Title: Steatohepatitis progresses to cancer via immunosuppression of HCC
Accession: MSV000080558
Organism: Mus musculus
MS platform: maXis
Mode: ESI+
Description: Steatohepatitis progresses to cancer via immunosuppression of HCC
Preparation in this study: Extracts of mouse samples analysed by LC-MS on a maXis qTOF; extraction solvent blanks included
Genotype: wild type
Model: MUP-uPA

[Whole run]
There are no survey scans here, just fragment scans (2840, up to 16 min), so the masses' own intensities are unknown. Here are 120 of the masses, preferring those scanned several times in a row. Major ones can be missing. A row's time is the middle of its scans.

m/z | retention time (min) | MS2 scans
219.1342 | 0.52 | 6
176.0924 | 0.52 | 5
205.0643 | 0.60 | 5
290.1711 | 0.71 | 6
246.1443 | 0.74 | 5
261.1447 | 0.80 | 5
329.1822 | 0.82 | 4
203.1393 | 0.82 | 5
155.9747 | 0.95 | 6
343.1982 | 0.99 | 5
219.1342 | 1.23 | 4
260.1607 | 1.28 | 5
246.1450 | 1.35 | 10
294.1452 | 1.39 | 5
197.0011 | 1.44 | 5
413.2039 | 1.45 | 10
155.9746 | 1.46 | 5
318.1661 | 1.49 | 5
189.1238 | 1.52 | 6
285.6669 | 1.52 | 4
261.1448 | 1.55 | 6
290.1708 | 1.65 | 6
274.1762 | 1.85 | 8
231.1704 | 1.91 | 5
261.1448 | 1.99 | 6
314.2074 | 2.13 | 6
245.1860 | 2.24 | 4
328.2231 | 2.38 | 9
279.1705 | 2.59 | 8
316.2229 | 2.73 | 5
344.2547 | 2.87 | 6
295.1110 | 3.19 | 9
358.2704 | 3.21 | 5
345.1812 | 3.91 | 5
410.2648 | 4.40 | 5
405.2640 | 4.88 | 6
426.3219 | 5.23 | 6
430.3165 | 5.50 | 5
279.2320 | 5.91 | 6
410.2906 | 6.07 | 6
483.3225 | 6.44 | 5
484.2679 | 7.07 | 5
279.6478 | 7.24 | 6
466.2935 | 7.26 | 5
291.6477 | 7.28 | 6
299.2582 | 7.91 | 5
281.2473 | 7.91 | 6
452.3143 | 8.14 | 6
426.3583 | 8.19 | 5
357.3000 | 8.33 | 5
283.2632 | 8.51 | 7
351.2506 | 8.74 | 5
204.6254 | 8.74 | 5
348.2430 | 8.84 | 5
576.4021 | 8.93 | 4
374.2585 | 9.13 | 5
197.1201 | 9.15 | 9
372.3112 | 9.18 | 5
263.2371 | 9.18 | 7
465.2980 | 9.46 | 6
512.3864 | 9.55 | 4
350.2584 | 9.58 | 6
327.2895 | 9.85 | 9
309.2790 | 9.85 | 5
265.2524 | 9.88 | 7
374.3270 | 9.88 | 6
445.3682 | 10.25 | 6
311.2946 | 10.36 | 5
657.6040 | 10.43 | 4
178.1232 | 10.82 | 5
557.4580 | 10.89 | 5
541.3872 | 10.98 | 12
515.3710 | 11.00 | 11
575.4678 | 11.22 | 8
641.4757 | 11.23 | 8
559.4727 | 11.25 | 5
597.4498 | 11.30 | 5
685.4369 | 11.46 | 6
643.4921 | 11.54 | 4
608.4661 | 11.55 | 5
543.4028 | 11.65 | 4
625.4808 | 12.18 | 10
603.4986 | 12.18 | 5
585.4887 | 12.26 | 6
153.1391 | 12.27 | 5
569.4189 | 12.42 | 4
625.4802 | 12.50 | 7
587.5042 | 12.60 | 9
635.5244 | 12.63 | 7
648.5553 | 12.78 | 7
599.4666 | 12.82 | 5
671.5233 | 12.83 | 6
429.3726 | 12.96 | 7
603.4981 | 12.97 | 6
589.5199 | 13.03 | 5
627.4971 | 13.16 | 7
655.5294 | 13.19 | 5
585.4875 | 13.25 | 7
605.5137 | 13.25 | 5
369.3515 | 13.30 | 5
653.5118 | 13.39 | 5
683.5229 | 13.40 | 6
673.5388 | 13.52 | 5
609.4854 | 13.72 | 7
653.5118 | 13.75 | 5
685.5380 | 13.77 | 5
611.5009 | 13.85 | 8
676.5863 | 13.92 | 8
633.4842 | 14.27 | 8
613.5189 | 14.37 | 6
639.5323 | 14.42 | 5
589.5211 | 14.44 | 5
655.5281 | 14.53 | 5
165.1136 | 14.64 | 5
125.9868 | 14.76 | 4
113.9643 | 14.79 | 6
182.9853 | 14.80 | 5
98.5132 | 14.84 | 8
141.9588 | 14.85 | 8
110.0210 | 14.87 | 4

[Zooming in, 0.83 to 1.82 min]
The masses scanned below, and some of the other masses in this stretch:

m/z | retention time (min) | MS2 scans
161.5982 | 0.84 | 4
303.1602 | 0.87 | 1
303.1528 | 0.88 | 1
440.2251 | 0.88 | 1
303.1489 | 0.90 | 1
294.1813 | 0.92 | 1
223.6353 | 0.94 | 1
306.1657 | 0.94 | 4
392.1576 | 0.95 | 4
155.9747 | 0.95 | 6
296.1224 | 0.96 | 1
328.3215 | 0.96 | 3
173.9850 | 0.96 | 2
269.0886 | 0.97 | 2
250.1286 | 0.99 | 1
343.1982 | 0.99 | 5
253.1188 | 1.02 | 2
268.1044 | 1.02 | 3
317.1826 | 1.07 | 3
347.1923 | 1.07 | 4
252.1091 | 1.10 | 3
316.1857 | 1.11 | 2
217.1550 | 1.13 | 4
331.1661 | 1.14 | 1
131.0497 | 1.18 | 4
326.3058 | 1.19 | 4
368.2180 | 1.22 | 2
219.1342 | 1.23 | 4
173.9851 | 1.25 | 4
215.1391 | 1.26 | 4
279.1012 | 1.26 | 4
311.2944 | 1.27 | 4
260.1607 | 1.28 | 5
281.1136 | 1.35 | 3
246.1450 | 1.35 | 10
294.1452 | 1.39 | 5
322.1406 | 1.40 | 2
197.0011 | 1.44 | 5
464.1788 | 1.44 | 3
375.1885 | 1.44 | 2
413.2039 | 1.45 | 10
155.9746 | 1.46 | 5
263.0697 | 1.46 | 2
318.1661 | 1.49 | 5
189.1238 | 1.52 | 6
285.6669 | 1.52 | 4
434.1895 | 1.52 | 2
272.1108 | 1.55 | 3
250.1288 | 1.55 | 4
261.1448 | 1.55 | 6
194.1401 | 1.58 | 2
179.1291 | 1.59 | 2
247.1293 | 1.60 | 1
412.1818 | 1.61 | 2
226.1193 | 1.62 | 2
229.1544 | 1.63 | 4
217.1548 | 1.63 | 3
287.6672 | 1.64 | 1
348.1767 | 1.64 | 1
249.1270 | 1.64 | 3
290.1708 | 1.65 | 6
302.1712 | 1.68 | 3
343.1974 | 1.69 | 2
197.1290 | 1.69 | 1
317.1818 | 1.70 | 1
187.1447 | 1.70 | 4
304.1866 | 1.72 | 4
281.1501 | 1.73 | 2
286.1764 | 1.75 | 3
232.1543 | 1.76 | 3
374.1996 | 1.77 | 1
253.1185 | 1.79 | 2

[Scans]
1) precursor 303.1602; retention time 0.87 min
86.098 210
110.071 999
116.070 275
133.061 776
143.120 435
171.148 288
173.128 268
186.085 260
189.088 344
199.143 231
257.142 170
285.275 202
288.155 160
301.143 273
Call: No formula scored well. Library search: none.

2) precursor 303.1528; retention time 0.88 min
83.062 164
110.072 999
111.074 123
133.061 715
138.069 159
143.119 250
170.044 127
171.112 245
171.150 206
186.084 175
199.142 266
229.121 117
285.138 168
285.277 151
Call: Precursor loses C5H8O4 to 171.112. Small ions: 171.150 C9H19N2O+, 143.119 C7H15N2O+, 110.072 C5H8N3+. Commonly read as 110.072 (histidine immonium), though other structures fit. No formula scored well. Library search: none.

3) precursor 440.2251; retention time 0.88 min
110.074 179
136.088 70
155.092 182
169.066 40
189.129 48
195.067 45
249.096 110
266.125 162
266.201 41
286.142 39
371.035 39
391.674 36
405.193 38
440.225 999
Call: Best ion formula, uncertain: C18H30N7O6+. Estimated probability 0.55.
Structure candidates for C18H29N7O6 [M+H]+, most likely first:
  CC(C)C(NC(=O)C(CCC(N)=O)NC(=O)C(N)Cc1cnc[nH]1)C(=O)NCC(=O)O (in silico): 0.06
  CC(C)C(NC(=O)CNC(=O)C(CCC(N)=O)NC(=O)C(N)Cc1cnc[nH]1)C(=O)O (in silico): 0.04
  not listed: 0.90
Fragment ions:
  m/z 440.225 C18H30N7O6+ (precursor)
  m/z 266.201 C15H26N2O2+•
  m/z 266.125 C11H16N5O3+
  m/z 249.096 C6H13N6O5+
  m/z 136.088 C7H10N3+

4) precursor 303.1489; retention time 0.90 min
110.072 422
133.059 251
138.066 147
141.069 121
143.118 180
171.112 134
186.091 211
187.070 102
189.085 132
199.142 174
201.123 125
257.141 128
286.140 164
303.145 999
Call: Small ions: 138.066 C6H8N3O+. No formula scored well. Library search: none.

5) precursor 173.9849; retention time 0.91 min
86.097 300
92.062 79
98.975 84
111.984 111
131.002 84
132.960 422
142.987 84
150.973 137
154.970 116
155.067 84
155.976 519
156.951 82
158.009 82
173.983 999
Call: Precursor loses H2O to 155.976. No formula scored well. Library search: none.

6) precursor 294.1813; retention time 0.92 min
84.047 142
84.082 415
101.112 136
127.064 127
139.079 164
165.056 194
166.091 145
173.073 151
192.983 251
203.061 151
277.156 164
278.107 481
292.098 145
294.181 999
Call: Best ion formula, uncertain: C15H24N3O3+. This scan alone may not settle the call. Some main peaks are unassigned, so the spectrum may be mixed.

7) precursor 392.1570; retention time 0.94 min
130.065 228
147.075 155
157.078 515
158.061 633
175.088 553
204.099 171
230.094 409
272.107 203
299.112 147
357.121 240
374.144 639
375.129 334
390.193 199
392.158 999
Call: Precursor loses H2O + NH3 to 357.121. Small ions: 130.065 C9H8N+. Commonly read as 130.065 (indole methylene), though other structures fit. No formula scored well. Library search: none.

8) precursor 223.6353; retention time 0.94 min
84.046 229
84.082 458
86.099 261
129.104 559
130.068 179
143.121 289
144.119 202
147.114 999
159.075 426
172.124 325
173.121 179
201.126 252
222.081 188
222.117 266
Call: No formula scored well. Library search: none.

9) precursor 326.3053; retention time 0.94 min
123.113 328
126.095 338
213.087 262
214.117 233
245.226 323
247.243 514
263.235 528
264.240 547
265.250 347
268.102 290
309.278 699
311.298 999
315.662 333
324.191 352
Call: Ion formula C20H40NO2+; adduct and structure open. Some main peaks are unassigned, so the spectrum may be mixed.

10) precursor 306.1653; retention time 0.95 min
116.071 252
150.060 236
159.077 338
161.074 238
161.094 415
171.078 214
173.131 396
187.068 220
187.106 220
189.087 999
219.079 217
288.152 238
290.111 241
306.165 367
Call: Best ion formula, uncertain: C12H24N3O6+. This scan alone may not settle the call.

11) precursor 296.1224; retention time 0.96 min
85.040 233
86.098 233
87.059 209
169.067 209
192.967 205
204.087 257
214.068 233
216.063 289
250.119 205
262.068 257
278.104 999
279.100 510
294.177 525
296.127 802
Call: Small ions: 85.040 C3H5N2O+. No formula scored well. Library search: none.

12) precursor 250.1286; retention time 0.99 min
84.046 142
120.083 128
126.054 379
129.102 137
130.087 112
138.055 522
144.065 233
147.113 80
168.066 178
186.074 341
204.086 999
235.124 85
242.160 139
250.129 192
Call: Best ion formula, uncertain: C10H20NO6+.

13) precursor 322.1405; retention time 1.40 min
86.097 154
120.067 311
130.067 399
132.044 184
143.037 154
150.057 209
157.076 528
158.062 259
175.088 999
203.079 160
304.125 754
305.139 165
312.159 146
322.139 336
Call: Small ions: 157.076 C10H9N2+, 86.097 C5H12N+. Commonly read as 86.097 (leucine or isoleucine immonium), though other structures fit. No formula scored well. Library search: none.

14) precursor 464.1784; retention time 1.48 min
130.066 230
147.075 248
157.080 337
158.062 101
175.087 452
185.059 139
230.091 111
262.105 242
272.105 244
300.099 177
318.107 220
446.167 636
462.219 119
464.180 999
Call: Best ion formula, uncertain: C20H26N5O8+. Estimated probability 0.55.
Fragment ions:
  m/z 464.180 C20H26N5O8+ (precursor)
  m/z 446.167 C20H24N5O7+ loss of H2O
  m/z 300.099 C15H14N3O4+
  m/z 262.105 C9H16N3O6+
  m/z 230.091 C9H14N2O5+•
  m/z 175.087 C10H11N2O+
  m/z 130.066 C9H8N+

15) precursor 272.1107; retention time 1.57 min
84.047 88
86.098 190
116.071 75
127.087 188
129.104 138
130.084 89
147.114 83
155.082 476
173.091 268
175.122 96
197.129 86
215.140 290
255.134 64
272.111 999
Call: Best ion formula, uncertain: C10H19NNaO6+. Another ion of the same compound would help confirm this.

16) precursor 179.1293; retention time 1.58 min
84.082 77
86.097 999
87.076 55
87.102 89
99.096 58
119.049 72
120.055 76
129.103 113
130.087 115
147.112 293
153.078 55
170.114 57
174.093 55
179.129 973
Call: Small ions: 86.097 C5H12N+. Commonly read as 86.097 (leucine or isoleucine immonium), though other structures fit. No formula scored well. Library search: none.

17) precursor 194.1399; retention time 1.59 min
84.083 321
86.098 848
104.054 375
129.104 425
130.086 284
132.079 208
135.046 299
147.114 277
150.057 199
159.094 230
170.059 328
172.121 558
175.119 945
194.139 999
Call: No formula scored well. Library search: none.

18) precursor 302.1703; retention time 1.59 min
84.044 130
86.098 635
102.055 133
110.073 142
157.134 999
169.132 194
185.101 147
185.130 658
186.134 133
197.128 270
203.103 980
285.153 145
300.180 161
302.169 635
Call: Small ions: 157.134 C8H17N2O+, 102.055 C4H8NO2+, 84.044 C4H6NO+. No formula scored well. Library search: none.

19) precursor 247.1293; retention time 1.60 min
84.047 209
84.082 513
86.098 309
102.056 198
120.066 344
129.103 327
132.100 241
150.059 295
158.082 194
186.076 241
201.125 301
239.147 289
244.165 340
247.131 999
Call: Best ion formula, uncertain: C10H19N2O5+. This scan alone may not settle the call.

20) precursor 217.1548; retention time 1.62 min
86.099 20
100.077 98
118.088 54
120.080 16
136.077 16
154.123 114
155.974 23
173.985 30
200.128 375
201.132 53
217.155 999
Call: C10H21N2O3+; most likely C10H20N2O3 as [M+H]+. No structure assigned. This scan alone may not settle the call. Estimated probability 0.93.
Structure candidates for C10H20N2O3 [M+H]+, most likely first:
  2-(5-aminopentanoylamino)-3-methylbutanoic acid, CC(C)C(NC(=O)CCCCN)C(=O)O: 0.17
  not listed: 0.83
Fragment ions:
  m/z 217.155 C10H21N2O3+ (precursor)
  m/z 200.128 C10H18NO3+ loss of NH3
  m/z 154.123 C9H16NO+ loss of CH5NO2
  m/z 136.077 C8H10NO+

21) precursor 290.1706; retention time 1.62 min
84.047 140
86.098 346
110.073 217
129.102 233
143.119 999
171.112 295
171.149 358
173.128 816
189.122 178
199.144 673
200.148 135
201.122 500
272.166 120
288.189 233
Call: Ion formula C12H24N3O5+; adduct and structure open. This scan alone may not settle the call.

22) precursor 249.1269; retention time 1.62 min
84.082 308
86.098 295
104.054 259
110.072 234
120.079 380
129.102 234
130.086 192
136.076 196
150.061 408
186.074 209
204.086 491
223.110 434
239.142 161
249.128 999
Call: Best ion formula, uncertain: C10H21N2O3S+. This scan alone may not settle the call.

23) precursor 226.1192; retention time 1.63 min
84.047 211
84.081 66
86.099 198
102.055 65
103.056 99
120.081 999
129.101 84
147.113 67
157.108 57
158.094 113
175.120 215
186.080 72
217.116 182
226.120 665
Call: Small ions: 157.108 C6H13N4O+, 147.113 C6H15N2O2+, 120.081 C8H10N+, 102.055 C4H8NO2+, 84.081 C5H10N+. Commonly read as 120.081 (phenylalanine immonium), though other structures fit. No formula scored well. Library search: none.

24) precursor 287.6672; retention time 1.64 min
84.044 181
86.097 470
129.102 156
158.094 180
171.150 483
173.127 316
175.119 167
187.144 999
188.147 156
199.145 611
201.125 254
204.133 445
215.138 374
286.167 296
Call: Small ions: 86.097 C5H12N+, 84.044 C4H6NO+. Commonly read as 86.097 (leucine or isoleucine immonium), 84.044 (glutamate or glutamine fragment), though other structures fit. No formula scored well. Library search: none.

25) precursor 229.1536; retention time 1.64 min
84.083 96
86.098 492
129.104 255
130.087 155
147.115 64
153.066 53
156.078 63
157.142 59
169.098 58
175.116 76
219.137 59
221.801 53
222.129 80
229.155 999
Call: Ion formula C11H21N2O3+; adduct and structure open. This scan alone may not settle the call.

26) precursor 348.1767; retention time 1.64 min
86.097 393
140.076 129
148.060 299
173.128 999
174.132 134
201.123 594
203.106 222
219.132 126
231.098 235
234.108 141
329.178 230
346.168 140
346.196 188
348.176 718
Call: Best ion formula, uncertain: C14H26N3O7+. Estimated probability 0.57.
Structure candidates for C14H25N3O7 [M+H]+, most likely first:
  Ser-Leu-Glu, CC(C)CC(NC(=O)C(N)CO)C(=O)NC(CCC(=O)O)C(=O)O: 0.15
  Ser-Ile-Glu, CCC(C)C(NC(=O)C(N)CO)C(=O)NC(CCC(=O)O)C(=O)O: 0.12
  Leu-Ser-Glu, CC(C)CC(N)C(=O)NC(CO)C(=O)NC(CCC(=O)O)C(=O)O: 0.12
  Ile-Ser-Glu, CCC(C)C(N)C(=O)NC(CO)C(=O)NC(CCC(=O)O)C(=O)O: 0.05
  not listed: 0.56
Fragment ions:
  m/z 348.176 C14H26N3O7+ (precursor)
  m/z 231.098 C9H15N2O5+
  m/z 203.106 C11H13N3O+•
  m/z 201.123 C9H17N2O3+
  m/z 173.128 C8H17N2O2+
  m/z 86.097 C5H12N+

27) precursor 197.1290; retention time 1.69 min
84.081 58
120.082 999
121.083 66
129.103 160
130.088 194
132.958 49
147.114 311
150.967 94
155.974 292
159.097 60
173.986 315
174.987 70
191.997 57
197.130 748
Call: Best ion formula, uncertain: C10H17N2O2+. This scan alone may not settle the call. Estimated probability 0.81.
Fragment ions:
  m/z 197.130 C10H17N2O2+ (precursor)
  m/z 147.114 C6H15N2O2+ loss of C4H2
  m/z 129.103 C6H13N2O+ loss of C4H4O
  m/z 120.082 C8H10N+ loss of C2H7NO2
  m/z 84.081 C5H10N+

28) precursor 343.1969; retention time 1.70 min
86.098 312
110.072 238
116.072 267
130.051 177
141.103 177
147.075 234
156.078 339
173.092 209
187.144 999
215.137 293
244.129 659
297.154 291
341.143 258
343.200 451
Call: Tentatively Val-Pro-Gln, CC(C)C(N)C(=O)N1CCCC1C(=O)NC(CCC(N)=O)C(=O)O or a related isomer (C15H26N4O5, [M+H]+). This scan alone may not settle the call. Estimated probability 0.59.
Fragment ions:
  m/z 343.200 C15H27N4O5+ (precursor)
  m/z 244.129 C10H18N3O4+ loss of C5H9NO
  m/z 187.144 C9H19N2O2+
  m/z 173.092 C7H13N2O3+
  m/z 141.103 C7H13N2O+
  m/z 130.051 C5H8NO3+
  m/z 116.072 C5H10NO2+
  m/z 110.072 C5H8N3+

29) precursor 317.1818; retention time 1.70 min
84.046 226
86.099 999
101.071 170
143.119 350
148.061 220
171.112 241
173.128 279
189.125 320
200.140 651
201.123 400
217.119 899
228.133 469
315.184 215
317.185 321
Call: C13H25N4O5+; most likely C13H24N4O5 as [M+H]+. No structure assigned. This scan alone may not settle the call. Estimated probability 0.89.
Fragment ions:
  m/z 317.185 C13H25N4O5+ (precursor)
  m/z 217.119 C9H17N2O4+
  m/z 201.123 C9H17N2O3+
  m/z 200.140 C9H18N3O2+
  m/z 189.125 C8H17N2O3+
  m/z 173.128 C8H17N2O2+
  m/z 171.112 C8H15N2O2+
  m/z 148.061 C5H10NO4+
  m/z 143.119 C7H15N2O+
  m/z 101.071 C4H9N2O+

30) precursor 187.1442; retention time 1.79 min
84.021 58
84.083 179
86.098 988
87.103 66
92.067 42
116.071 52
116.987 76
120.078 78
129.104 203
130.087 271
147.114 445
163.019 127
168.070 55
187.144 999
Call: Ion formula C9H19N2O2+; adduct and structure open. This scan alone may not settle the call.

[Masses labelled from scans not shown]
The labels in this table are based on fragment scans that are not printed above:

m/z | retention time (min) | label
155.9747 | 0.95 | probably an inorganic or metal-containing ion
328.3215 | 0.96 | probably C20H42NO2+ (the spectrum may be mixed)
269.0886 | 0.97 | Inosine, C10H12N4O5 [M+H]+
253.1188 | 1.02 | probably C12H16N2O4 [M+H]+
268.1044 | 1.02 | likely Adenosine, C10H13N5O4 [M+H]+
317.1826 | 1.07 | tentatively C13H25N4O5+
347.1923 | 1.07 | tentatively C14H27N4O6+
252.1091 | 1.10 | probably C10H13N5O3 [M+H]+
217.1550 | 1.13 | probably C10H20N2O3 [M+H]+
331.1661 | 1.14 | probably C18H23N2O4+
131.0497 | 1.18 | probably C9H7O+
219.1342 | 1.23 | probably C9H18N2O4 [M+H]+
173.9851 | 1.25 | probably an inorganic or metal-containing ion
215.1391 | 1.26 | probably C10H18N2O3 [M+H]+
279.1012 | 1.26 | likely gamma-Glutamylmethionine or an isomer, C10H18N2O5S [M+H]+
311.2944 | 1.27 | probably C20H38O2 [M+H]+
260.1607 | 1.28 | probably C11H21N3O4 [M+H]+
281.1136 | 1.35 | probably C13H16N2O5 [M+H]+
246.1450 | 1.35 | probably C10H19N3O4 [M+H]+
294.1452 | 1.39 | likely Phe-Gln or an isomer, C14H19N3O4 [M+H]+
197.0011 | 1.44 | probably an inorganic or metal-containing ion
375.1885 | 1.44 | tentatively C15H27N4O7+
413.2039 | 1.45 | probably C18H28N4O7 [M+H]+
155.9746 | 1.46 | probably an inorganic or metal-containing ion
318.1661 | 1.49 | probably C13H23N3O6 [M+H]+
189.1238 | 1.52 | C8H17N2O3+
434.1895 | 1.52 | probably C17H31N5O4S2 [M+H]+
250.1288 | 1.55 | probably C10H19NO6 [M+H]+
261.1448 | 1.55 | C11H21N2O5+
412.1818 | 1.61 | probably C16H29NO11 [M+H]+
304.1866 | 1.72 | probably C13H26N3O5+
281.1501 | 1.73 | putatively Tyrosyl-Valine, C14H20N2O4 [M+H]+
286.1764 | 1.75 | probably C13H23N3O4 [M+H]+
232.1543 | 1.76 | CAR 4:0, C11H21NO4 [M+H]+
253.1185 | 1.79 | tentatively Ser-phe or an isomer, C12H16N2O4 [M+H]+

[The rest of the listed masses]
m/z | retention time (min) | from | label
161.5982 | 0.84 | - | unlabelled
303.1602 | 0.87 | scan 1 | unlabelled
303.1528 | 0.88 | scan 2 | unlabelled
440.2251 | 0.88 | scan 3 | tentatively C18H30N7O6+
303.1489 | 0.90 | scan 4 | unlabelled
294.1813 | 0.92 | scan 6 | tentatively C15H24N3O3+ (the spectrum may be mixed)
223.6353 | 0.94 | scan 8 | unlabelled
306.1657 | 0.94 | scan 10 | tentatively C12H24N3O6+
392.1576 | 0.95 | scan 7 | unlabelled
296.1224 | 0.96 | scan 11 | unlabelled
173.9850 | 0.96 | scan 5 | unlabelled
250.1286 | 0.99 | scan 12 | tentatively C10H20NO6+
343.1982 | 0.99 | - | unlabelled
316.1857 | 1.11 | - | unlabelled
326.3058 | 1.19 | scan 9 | probably C20H40NO2+ (the spectrum may be mixed)
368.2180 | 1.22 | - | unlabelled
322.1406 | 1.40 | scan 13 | unlabelled
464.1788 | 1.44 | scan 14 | tentatively C20H26N5O8+
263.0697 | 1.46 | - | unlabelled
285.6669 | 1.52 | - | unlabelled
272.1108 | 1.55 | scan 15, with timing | probably [M+Na]+ of the molecule that gives 250.1288 (C10H19NO6)
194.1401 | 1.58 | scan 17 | unlabelled
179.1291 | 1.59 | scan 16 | unlabelled
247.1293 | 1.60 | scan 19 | tentatively C10H19N2O5+
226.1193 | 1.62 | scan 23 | unlabelled
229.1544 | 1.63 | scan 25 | probably C11H21N2O3+
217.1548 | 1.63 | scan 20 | probably C10H20N2O3 [M+H]+
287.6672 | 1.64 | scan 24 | unlabelled
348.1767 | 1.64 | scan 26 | tentatively C14H26N3O7+
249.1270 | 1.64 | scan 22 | tentatively C10H21N2O3S+
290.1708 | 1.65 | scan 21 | probably C12H24N3O5+
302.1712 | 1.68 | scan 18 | unlabelled
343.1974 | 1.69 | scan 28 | tentatively Val-Pro-Gln or an isomer, C15H26N4O5 [M+H]+
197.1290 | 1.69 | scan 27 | tentatively C10H17N2O2+
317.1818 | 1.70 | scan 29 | probably C13H24N4O5 [M+H]+
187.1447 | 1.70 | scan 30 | probably C9H19N2O2+
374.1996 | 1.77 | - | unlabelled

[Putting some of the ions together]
- At 1.55 min, 2 masses probably come from one molecule, C10H19NO6: 250.1288 [M+H]+ and 272.1108 [M+Na]+.